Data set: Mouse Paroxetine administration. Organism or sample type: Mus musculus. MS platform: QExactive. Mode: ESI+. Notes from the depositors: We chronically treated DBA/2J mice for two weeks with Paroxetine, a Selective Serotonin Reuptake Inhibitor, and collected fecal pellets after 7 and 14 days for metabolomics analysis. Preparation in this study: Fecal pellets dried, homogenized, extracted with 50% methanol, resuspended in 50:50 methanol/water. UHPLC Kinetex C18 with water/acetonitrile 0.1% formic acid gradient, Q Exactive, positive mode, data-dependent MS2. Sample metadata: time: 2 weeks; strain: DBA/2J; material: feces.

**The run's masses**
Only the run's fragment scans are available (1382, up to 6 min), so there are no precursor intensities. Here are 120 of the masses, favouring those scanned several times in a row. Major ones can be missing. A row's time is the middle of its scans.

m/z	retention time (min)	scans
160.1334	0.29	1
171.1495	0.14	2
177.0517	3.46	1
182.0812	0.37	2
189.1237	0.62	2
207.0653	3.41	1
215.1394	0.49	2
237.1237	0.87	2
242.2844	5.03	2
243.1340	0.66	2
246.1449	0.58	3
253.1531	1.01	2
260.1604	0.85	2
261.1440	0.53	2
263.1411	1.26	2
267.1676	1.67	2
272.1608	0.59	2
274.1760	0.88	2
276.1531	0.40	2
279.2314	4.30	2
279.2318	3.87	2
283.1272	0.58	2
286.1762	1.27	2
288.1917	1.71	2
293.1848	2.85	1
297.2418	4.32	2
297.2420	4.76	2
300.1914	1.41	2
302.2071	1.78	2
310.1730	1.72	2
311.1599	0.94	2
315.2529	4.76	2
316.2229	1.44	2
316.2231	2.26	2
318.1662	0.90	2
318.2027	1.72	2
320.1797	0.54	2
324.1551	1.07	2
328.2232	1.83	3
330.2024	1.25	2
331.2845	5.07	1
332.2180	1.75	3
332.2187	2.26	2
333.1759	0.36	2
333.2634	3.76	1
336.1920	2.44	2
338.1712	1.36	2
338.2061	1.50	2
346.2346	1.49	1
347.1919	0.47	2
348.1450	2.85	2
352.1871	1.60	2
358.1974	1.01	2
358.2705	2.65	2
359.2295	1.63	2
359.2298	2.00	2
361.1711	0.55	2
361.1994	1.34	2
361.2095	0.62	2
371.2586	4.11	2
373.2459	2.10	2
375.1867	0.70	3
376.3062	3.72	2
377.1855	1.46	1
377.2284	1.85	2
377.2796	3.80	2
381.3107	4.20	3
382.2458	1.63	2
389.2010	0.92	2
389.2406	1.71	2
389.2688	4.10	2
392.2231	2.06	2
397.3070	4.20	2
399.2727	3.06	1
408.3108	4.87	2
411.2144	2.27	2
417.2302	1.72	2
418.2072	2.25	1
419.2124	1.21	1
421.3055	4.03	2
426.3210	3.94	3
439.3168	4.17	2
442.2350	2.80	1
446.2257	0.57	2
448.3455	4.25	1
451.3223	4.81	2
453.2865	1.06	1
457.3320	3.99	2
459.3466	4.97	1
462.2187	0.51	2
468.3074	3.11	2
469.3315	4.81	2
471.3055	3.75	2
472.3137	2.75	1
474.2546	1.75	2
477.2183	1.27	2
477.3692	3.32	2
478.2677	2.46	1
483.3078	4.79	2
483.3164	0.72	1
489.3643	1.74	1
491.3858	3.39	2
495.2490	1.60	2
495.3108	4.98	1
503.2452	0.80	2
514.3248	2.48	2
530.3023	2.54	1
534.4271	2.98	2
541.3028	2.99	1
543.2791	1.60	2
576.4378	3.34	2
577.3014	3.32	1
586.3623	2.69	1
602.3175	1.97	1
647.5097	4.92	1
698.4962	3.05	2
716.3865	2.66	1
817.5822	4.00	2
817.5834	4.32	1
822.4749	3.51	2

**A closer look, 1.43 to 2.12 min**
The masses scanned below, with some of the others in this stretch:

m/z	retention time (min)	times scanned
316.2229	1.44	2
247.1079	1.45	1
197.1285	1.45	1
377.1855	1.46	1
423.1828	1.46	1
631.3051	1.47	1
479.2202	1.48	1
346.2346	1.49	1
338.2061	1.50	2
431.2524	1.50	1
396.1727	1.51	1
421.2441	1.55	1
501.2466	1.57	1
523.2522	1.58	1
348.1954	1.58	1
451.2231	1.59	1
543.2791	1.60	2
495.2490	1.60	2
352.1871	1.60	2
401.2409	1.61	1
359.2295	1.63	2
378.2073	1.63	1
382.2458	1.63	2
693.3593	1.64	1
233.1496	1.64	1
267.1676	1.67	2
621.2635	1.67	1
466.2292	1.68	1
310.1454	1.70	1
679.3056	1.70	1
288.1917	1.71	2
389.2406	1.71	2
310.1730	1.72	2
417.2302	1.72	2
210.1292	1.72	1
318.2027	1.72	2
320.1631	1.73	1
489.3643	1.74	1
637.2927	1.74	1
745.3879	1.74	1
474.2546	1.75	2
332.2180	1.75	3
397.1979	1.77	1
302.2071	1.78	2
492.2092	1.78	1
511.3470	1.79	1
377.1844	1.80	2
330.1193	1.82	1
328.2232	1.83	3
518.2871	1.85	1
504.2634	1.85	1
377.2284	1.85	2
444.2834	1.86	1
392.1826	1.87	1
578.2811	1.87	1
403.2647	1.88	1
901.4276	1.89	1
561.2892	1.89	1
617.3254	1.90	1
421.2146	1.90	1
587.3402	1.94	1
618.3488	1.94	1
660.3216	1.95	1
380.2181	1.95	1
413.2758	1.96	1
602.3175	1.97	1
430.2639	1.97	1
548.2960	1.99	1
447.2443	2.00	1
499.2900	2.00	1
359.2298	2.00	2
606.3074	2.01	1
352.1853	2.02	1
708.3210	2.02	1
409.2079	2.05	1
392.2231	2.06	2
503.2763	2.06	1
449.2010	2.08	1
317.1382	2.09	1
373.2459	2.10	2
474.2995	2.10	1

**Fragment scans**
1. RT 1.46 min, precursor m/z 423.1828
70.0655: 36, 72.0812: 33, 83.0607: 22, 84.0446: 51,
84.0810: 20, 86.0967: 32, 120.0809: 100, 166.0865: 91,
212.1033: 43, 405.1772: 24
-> Fragments with one fitting formula: 86.0967 C5H12N+, 84.0810 C5H10N+, 84.0446 C4H6NO+, 83.0607 C4H7N2+, 72.0812 C4H10N+, 70.0655 C4H8N+. Formula: undetermined. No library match.

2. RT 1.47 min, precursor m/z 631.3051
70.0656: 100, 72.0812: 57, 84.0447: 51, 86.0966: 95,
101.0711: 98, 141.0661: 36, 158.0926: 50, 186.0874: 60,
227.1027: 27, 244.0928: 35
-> Fragments with one fitting formula: 158.0926 C6H12N3O2+, 141.0661 C6H9N2O2+, 101.0711 C4H9N2O+, 86.0966 C5H12N+, 84.0447 C4H6NO+, 72.0812 C4H10N+, 70.0656 C4H8N+. Formula candidates: C24H47N4O15+ 0.10. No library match.

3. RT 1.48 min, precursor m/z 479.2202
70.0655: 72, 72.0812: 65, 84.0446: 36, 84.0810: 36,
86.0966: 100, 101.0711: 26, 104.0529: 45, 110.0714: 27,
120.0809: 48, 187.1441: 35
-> Fragments with one fitting formula: 110.0714 C5H8N3+, 101.0711 C4H9N2O+, 86.0966 C5H12N+, 84.0810 C5H10N+, 84.0446 C4H6NO+, 72.0812 C4H10N+, 70.0655 C4H8N+. Formula: undetermined. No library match.

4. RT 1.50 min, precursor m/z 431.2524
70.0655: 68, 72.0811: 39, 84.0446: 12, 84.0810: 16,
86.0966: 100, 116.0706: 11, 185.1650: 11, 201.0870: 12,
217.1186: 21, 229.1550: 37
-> Tentative composition C19H35N4O7+.
Assigned peaks:
70.0655: C4H8N+
72.0811: C4H10N+
84.0446: C4H6NO+
84.0810: C5H10N+
86.0966: C5H12N+
116.0706: C5H10NO2+
185.1650: C10H21N2O+
201.0870: C8H13N2O4+
217.1186: C9H17N2O4+
229.1550: C11H21N2O3+

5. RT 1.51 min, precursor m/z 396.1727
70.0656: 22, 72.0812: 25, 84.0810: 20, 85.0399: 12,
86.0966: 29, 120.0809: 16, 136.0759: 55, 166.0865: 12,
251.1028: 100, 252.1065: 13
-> Fragments with one fitting formula: 136.0759 C8H10NO+, 86.0966 C5H12N+, 85.0399 C3H5N2O+, 84.0810 C5H10N+, 72.0812 C4H10N+, 70.0656 C4H8N+. Formula candidates: C13H26N5O9+ 0.27. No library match.

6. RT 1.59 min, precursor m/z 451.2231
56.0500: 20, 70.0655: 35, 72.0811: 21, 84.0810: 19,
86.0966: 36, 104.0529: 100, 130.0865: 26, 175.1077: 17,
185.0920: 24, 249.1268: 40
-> Tentative composition C18H35N4O7S+.
Structure candidates for C18H34N4O7S [M+H]+, most likely first:
CSCCC(N)C(=O)NC(C(=O)NC(C(=O)NC(C(=O)O)C(C)C)C(C)O)C(C)O (in silico) (11%)
something else (89%)
Assigned peaks:
56.0500: C3H6N+
70.0655: C4H8N+
72.0811: C4H10N+
84.0810: C5H10N+
86.0966: C5H12N+
104.0529: C4H10NS+
130.0865: C6H12NO2+
175.1077: C7H15N2O3+
185.0920: C8H13N2O3+
249.1268: C10H21N2O3S+

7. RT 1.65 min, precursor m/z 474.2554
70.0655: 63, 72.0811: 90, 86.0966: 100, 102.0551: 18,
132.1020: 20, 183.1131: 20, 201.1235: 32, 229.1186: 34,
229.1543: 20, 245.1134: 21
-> Tentative composition C20H36N5O8+.
Assigned peaks:
70.0655: C4H8N+
72.0811: C4H10N+
86.0966: C5H12N+
102.0551: C4H8NO2+
132.1020: C6H14NO2+
183.1131: C9H15N2O2+
201.1235: C9H17N2O3+
229.1186: C10H17N2O4+
229.1543: C11H21N2O3+
245.1134: C10H17N2O5+

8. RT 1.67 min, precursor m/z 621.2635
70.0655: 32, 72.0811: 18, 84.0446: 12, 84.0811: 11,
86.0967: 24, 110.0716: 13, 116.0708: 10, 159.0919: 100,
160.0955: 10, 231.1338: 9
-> Fragments with one fitting formula: 159.0919 C10H11N2+, 116.0708 C5H10NO2+, 86.0967 C5H12N+, 84.0811 C5H10N+, 84.0446 C4H6NO+, 72.0811 C4H10N+, 70.0655 C4H8N+. Formula candidates: C25H41N4O14+ 0.10. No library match.

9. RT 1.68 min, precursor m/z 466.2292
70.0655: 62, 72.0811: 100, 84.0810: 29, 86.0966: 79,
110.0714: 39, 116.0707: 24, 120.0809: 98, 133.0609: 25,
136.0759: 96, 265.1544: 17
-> Fragments with one fitting formula: 136.0759 C8H10NO+, 116.0707 C5H10NO2+, 110.0714 C5H8N3+, 86.0966 C5H12N+, 84.0810 C5H10N+, 72.0811 C4H10N+, 70.0655 C4H8N+. Formula candidates: C21H32N5O7+ 0.12. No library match.

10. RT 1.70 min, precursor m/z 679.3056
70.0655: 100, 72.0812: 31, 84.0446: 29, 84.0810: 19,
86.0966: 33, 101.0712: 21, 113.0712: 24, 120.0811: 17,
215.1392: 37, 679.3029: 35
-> Ion C27H44N8NaO11+, likely [M+Na]+ of C27H44N8O11; structure open. Likely class: Polypeptides. This ion alone may not settle the call.
Assigned peaks:
70.0655: C4H8N+
72.0812: C4H10N+
84.0446: C4H6NO+
84.0810: C5H10N+
86.0966: C5H12N+
101.0712: C4H9N2O+
113.0712: C5H9N2O+
215.1392: C10H19N2O3+
679.3029: precursor

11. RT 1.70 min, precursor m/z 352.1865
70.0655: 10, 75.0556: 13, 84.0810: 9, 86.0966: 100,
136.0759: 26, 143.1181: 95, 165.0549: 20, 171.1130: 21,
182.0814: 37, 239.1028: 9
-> Ion C17H26N3O5+, likely [M+H]+ of C17H25N3O5; structure open.
Structure candidates for C17H25N3O5 [M+H]+, most likely first:
Gly-Leu-Tyr, CC(C)CC(NC(=O)CN)C(=O)NC(Cc1ccc(O)cc1)C(=O)O (7%)
Gly-Ile-Tyr, CCC(C)C(NC(=O)CN)C(=O)NC(Cc1ccc(O)cc1)C(=O)O (6%)
Ile-Gly-Tyr, CCC(C)C(N)C(=O)NCC(=O)NC(Cc1ccc(O)cc1)C(=O)O (6%)
Leu-Gly-Tyr, CC(C)CC(N)C(=O)NCC(=O)NC(Cc1ccc(O)cc1)C(=O)O (5%)
something else (76%)
Assigned peaks:
70.0655: C4H8N+
75.0556: C2H7N2O+
84.0810: C5H10N+
86.0966: C5H12N+
136.0759: C8H10NO+
143.1181: C7H15N2O+
165.0549: C9H9O3+
171.1130: C8H15N2O2+
182.0814: C9H12NO3+
239.1028: C11H15N2O4+

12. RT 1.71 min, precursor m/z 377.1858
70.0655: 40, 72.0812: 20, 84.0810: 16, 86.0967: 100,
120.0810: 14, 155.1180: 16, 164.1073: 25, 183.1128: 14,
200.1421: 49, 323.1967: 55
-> Tentatively Asn-Met-Ile, CCC(C)C(NC(=O)C(CCSC)NC(=O)C(N)CC(N)=O)C(=O)O or a related isomer (C15H28N4O5S, [M+H]+).
Assigned peaks:
70.0655: C4H8N+
72.0812: C4H10N+
84.0810: C5H10N+
86.0967: C5H12N+
155.1180: C8H15N2O+
164.1073: C10H14NO+
183.1128: C9H15N2O2+

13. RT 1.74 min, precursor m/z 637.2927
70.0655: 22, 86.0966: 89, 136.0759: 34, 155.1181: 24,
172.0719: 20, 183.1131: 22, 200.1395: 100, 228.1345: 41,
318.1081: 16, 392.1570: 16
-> Fragments with one fitting formula: 155.1181 C8H15N2O+, 136.0759 C8H10NO+, 86.0966 C5H12N+, 70.0655 C4H8N+. Formula candidates: C26H45N4O14+ 0.28. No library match.

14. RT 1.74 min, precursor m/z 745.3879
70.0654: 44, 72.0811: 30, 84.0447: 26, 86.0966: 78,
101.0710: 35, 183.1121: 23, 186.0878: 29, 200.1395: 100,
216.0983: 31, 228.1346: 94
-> Fragments with one fitting formula: 101.0710 C4H9N2O+, 86.0966 C5H12N+, 84.0447 C4H6NO+, 72.0811 C4H10N+, 70.0654 C4H8N+. Formula: undetermined. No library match.

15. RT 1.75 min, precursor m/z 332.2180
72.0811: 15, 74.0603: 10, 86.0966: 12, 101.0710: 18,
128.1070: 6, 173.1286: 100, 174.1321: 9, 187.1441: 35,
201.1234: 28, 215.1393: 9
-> Ion C15H30N3O5+, likely [M+H]+ of C15H29N3O5; structure open.
Structure candidates for C15H29N3O5 [M+H]+, most likely first:
Thr-Val-Leu, CC(C)CC(NC(=O)C(NC(=O)C(N)C(C)O)C(C)C)C(=O)O (20%)
Thr-Val-Ile, CCC(C)C(NC(=O)C(NC(=O)C(N)C(C)O)C(C)C)C(=O)O (14%)
something else (66%)
Assigned peaks:
72.0811: C4H10N+
74.0603: C3H8NO+
86.0966: C5H12N+
101.0710: C4H9N2O+
128.1070: C7H14NO+
173.1286: C8H17N2O2+
187.1441: C9H19N2O2+
201.1234: C9H17N2O3+
215.1393: C10H19N2O3+

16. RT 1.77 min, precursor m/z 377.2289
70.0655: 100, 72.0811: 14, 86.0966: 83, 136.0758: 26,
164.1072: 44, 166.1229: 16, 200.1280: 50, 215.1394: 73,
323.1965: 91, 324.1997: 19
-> Ion C17H33N2O7+, likely [M+H]+ of C17H32N2O7; structure open.
Assigned peaks:
70.0655: C4H8N+
72.0811: C4H10N+
86.0966: C5H12N+
136.0758: C8H10NO+
164.1072: C10H14NO+
166.1229: C10H16NO+
200.1280: C10H18NO3+
215.1394: C10H19N2O3+
323.1965: C17H27N2O4+

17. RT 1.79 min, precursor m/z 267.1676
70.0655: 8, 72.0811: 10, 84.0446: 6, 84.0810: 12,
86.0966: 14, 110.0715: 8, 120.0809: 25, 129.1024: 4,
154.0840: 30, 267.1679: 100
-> Ion C12H24N2NaO3+, likely [M+Na]+ of C12H24N2O3; structure open. Likely class: Carboxylic acids and derivatives.
Structure candidates for C12H24N2O3 [M+Na]+, most likely first:
Isoleucylisoleucine, CCC(C)C(N)C(=O)NC(C(=O)O)C(C)CC (6%)
H-Ile-Leu-OH, CCC(C)C(N)C(=O)NC(CC(C)C)C(=O)O (4%)
Leucylleucine, CC(C)CC(N)C(=O)NC(CC(C)C)C(=O)O (4%)
something else (86%)
Assigned peaks:
70.0655: C4H8N+
72.0811: C4H10N+
84.0446: C4H6NO+
84.0810: C5H10N+
86.0966: C5H12N+
129.1024: C6H13N2O+
154.0840: C6H13NNaO2+
267.1679: precursor

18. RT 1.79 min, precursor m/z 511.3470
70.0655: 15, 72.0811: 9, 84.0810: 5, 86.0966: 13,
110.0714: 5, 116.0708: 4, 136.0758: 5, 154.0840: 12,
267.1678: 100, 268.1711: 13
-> Tentatively Leucylleucine, CC(C)CC(N)C(=O)NC(CC(C)C)C(=O)O or a related isomer (C12H24N2O3, [2M+Na]+). Likely class: Carboxylic acids and derivatives. This ion alone may not settle the call.
Assigned peaks:
70.0655: C4H8N+
72.0811: C4H10N+
84.0810: C5H10N+
86.0966: C5H12N+
110.0714: C5H8N3+
136.0758: C8H10NO+
154.0840: C6H13NNaO2+

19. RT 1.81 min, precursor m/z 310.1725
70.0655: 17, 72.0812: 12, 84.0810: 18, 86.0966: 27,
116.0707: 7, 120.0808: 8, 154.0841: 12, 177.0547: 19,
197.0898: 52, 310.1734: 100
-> Ion C13H25N3NaO4+, likely [M+Na]+ of C13H25N3O4; structure open.
Assigned peaks:
70.0655: C4H8N+
72.0812: C4H10N+
84.0810: C5H10N+
86.0966: C5H12N+
116.0707: C5H10NO2+
154.0841: C6H13NNaO2+
197.0898: C7H14N2NaO3+
310.1734: precursor

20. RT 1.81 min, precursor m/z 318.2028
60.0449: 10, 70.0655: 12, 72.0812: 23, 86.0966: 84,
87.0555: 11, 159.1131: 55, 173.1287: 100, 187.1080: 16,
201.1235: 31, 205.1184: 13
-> Ion C14H28N3O5+, likely [M+H]+ of C14H27N3O5; structure open. Likely class: Carboxylic acids and derivatives.
Structure candidates for C14H27N3O5 [M+H]+, most likely first:
Ser-Val-Ile, CCC(C)C(NC(=O)C(NC(=O)C(N)CO)C(C)C)C(=O)O (20%)
Ser-Val-Leu, CC(C)CC(NC(=O)C(NC(=O)C(N)CO)C(C)C)C(=O)O (15%)
Ser-Leu-Val, CC(C)CC(NC(=O)C(N)CO)C(=O)NC(C(=O)O)C(C)C (7%)
something else (58%)
Assigned peaks:
60.0449: C2H6NO+
70.0655: C4H8N+
72.0812: C4H10N+
86.0966: C5H12N+
87.0555: C3H7N2O+
159.1131: C7H15N2O2+
173.1287: C8H17N2O2+
187.1080: C8H15N2O3+
201.1235: C9H17N2O3+
205.1184: C8H17N2O4+

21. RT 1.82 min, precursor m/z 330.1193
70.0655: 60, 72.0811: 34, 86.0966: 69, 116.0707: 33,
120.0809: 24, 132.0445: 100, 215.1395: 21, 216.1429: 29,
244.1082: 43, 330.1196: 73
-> Fragments with one fitting formula: 116.0707 C5H10NO2+, 86.0966 C5H12N+, 72.0811 C4H10N+, 70.0655 C4H8N+. Formula candidates: C11H22N3NaO5P+ 0.23. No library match.

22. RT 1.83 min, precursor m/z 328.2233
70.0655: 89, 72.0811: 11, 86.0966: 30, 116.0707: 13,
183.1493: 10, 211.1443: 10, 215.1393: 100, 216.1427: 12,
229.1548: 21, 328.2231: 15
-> Ion C16H30N3O4+, likely [M+H]+ of C16H29N3O4; structure open. Likely class: Carboxylic acids and derivatives.
Structure candidates for C16H29N3O4 [M+H]+, most likely first:
Ile-Pro-Val, CCC(C)C(N)C(=O)N1CCCC1C(=O)NC(C(=O)O)C(C)C (28%)
Leu-Pro-Val, CC(C)CC(N)C(=O)N1CCCC1C(=O)NC(C(=O)O)C(C)C (10%)
CCC(C)C(NC(=O)C1CCCN1C(=O)C(N)C(C)C)C(=O)O (3%)
something else (59%)
Assigned peaks:
70.0655: C4H8N+
72.0811: C4H10N+
86.0966: C5H12N+
116.0707: C5H10NO2+
183.1493: C10H19N2O+
211.1443: C11H19N2O2+
215.1393: C10H19N2O3+
229.1548: C11H21N2O3+
328.2231: precursor

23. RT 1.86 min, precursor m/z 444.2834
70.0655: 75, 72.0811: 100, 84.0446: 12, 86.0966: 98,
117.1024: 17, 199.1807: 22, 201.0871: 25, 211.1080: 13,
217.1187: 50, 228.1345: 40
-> Fragments with one fitting formula: 117.1024 C5H13N2O+, 86.0966 C5H12N+, 84.0446 C4H6NO+, 72.0811 C4H10N+, 70.0655 C4H8N+. Formula candidates: C23H39N3NaO4+ 0.09. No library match.

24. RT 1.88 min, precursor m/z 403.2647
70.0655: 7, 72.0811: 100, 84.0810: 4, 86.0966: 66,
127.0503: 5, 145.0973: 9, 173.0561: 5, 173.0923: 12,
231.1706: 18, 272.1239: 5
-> Fragments with one fitting formula: 173.0923 C7H13N2O3+, 145.0973 C6H13N2O2+, 127.0503 C5H7N2O2+, 86.0966 C5H12N+, 72.0811 C4H10N+, 70.0655 C4H8N+. Formula: undetermined. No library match.

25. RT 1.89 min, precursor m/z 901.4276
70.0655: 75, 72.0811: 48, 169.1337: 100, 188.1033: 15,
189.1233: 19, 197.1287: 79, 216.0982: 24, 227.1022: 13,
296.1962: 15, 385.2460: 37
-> Tentative composition C37H61N10O16+.
Assigned peaks:
70.0655: C4H8N+
72.0811: C4H10N+
169.1337: C9H17N2O+
188.1033: C7H14N3O3+
189.1233: C8H17N2O3+
197.1287: C10H17N2O2+
216.0982: C8H14N3O4+
227.1022: C10H15N2O4+
296.1962: C15H26N3O3+

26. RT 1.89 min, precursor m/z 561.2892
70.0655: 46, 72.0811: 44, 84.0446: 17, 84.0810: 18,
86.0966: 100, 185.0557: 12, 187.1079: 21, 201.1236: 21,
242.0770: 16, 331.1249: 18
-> Ion C23H41N6O10+, likely [M+H]+ of C23H40N6O10; structure open. This scan alone may not settle the call.
Assigned peaks:
70.0655: C4H8N+
72.0811: C4H10N+
84.0446: C4H6NO+
84.0810: C5H10N+
86.0966: C5H12N+
185.0557: C7H9N2O4+
187.1079: C8H15N2O3+
201.1236: C9H17N2O3+
242.0770: C9H12N3O5+
331.1249: C12H19N4O7+

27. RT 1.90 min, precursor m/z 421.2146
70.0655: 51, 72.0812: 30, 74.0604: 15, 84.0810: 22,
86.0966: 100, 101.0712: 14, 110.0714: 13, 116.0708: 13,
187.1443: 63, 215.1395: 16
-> Tentative composition C17H33N4O6S+.
Assigned peaks:
70.0655: C4H8N+
72.0812: C4H10N+
74.0604: C3H8NO+
84.0810: C5H10N+
86.0966: C5H12N+
101.0712: C4H9N2O+
110.0714: C5H8N3+
116.0708: C5H10NO2+
187.1443: C9H19N2O2+
215.1395: C10H19N2O3+

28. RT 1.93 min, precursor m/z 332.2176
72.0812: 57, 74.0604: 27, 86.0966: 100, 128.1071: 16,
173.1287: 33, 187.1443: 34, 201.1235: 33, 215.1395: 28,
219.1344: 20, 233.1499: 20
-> Ion C15H30N3O5+, likely [M+H]+ of C15H29N3O5; structure open. Likely class: Polypeptides.
Structure candidates for C15H29N3O5 [M+H]+, most likely first:
Leu-Thr-Val, CC(C)CC(N)C(=O)NC(C(=O)NC(C(=O)O)C(C)C)C(C)O (7%)
Val-Thr-Leu, CC(C)CC(NC(=O)C(NC(=O)C(N)C(C)C)C(C)O)C(=O)O (7%)
something else (86%)
Assigned peaks:
72.0812: C4H10N+
74.0604: C3H8NO+
86.0966: C5H12N+
128.1071: C7H14NO+
173.1287: C8H17N2O2+
187.1443: C9H19N2O2+
201.1235: C9H17N2O3+
215.1395: C10H19N2O3+
219.1344: C9H19N2O4+
233.1499: C10H21N2O4+

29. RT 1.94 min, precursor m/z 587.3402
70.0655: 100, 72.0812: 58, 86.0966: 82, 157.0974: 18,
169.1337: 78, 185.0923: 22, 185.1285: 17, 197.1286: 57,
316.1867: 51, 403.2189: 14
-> Fragments with one fitting formula: 169.1337 C9H17N2O+, 157.0974 C7H13N2O2+, 86.0966 C5H12N+, 72.0812 C4H10N+, 70.0655 C4H8N+. Formula candidates: C26H47N6O9+ 0.29. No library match.

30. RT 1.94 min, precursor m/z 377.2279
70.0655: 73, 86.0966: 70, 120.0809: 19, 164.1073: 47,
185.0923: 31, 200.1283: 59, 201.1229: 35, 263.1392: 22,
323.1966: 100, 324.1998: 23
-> Ion C17H33N2O7+, likely [M+H]+ of C17H32N2O7; structure open.
Assigned peaks:
70.0655: C4H8N+
86.0966: C5H12N+
164.1073: C10H14NO+
185.0923: C8H13N2O3+
200.1283: C10H18NO3+
201.1229: C9H17N2O3+
263.1392: C14H19N2O3+
323.1966: C17H27N2O4+

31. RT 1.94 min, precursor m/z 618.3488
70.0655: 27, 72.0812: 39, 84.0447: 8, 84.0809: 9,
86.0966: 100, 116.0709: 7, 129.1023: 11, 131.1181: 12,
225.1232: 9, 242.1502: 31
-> Fragments with one fitting formula: 131.1181 C6H15N2O+, 116.0709 C5H10NO2+, 86.0966 C5H12N+, 84.0809 C5H10N+, 84.0447 C4H6NO+, 72.0812 C4H10N+, 70.0655 C4H8N+. Formula: undetermined. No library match.

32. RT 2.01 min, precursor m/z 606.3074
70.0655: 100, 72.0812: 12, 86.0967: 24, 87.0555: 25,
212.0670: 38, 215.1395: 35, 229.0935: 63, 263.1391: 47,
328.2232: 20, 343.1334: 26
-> Fragments with one fitting formula: 87.0555 C3H7N2O+, 86.0967 C5H12N+, 72.0812 C4H10N+, 70.0655 C4H8N+. Formula: undetermined. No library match.

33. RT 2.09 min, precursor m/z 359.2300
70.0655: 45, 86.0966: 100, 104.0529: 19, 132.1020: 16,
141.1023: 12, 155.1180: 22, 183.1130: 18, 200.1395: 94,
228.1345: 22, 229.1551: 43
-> Tentatively Asn-Leu-Ile, CCC(C)C(NC(=O)C(CC(C)C)NC(=O)C(N)CC(N)=O)C(=O)O or a related isomer (C16H30N4O5, [M+H]+). Likely class: Polypeptides.
Assigned peaks:
70.0655: C4H8N+
86.0966: C5H12N+
132.1020: C6H14NO2+
141.1023: C7H13N2O+
155.1180: C8H15N2O+
183.1130: C9H15N2O2+
200.1395: C9H18N3O2+
228.1345: C10H18N3O3+
229.1551: C11H21N2O3+

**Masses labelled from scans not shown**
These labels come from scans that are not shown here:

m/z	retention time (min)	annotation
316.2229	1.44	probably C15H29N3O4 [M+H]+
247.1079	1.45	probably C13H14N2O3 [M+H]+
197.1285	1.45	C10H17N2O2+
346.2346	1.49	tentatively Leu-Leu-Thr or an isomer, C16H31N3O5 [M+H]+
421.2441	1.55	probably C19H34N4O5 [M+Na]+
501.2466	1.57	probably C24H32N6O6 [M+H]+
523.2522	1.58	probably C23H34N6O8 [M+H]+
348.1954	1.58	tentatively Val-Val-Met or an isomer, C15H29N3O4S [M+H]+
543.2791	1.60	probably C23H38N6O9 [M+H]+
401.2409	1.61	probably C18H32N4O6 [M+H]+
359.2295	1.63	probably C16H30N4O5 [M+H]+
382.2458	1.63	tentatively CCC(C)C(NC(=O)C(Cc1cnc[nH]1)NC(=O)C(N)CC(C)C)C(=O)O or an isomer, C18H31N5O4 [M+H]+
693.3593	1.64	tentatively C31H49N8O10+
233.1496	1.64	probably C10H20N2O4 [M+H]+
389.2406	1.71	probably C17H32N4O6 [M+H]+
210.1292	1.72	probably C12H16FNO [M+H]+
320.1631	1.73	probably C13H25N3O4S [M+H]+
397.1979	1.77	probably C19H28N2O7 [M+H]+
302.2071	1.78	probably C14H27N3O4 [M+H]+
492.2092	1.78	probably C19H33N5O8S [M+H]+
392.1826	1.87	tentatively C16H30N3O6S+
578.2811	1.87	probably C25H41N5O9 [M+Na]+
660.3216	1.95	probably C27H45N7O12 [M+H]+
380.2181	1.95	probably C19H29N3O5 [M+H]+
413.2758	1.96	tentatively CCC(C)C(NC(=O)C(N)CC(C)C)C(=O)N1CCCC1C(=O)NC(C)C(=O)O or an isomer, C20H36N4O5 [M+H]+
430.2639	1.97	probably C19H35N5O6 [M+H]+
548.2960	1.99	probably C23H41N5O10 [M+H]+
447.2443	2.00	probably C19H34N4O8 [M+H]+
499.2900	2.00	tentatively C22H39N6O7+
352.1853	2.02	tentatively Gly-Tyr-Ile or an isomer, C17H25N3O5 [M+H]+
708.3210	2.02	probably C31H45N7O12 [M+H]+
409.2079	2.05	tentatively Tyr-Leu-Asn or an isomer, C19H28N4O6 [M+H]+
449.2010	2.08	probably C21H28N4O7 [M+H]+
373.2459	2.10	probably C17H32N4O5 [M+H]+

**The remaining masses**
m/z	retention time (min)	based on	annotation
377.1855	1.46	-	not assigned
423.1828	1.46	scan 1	not assigned
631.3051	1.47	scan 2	not assigned
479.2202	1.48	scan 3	not assigned
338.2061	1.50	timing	probably [M+Na]+ of the molecule that gives 316.2229 (C15H29N3O4)
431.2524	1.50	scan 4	tentatively C19H35N4O7+
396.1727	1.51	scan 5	not assigned
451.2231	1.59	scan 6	tentatively C18H35N4O7S+
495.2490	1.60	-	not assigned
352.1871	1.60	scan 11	probably C17H25N3O5 [M+H]+
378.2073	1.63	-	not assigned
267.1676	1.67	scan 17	probably C12H24N2O3 [M+Na]+
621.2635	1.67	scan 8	not assigned
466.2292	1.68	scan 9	not assigned
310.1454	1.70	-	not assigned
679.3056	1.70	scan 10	probably C27H44N8O11 [M+Na]+
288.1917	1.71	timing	probably [M+H]+ of the molecule that gives 310.1730 (C13H25N3O4)
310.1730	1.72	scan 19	probably C13H25N3O4 [M+Na]+
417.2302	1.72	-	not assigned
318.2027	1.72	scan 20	probably C14H27N3O5 [M+H]+
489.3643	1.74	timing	probably [2M+H]+ of the molecule that gives 511.3470 (tentatively Leucylleucine or an isomer)
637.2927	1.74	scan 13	not assigned
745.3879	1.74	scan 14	not assigned
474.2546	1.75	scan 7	tentatively C20H36N5O8+
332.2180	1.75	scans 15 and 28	probably C15H29N3O5 [M+H]+
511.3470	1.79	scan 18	tentatively Leucylleucine or an isomer, C12H24N2O3 [2M+Na]+
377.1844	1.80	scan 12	tentatively Asn-Met-Ile or an isomer, C15H28N4O5S [M+H]+
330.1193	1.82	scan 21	not assigned
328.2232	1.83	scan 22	probably C16H29N3O4 [M+H]+
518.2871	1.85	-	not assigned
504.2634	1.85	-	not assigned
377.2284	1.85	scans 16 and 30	probably C17H32N2O7 [M+H]+
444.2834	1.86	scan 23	not assigned
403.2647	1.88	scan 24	not assigned
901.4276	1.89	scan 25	tentatively C37H61N10O16+
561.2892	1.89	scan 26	probably C23H40N6O10 [M+H]+
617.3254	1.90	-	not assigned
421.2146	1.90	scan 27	tentatively C17H33N4O6S+
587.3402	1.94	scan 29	not assigned
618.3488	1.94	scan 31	not assigned
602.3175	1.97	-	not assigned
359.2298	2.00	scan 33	tentatively Asn-Leu-Ile or an isomer, C16H30N4O5 [M+H]+
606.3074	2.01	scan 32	not assigned
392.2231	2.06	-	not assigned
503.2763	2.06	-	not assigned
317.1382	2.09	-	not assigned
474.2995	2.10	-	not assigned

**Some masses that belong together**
- At 1.44 min, 2 masses probably come from one molecule, C15H29N3O4: 316.2229 [M+H]+ and 338.2061 [M+Na]+.
- At 1.72 min, 2 masses probably come from one molecule, C13H25N3O4: 310.1730 [M+Na]+ and 288.1917 [M+H]+.
- At 1.79 min, 2 masses probably come from one molecule, tentatively Leucylleucine or an isomer (C12H24N2O3): 511.3470 [2M+Na]+ and 489.3643 [2M+H]+.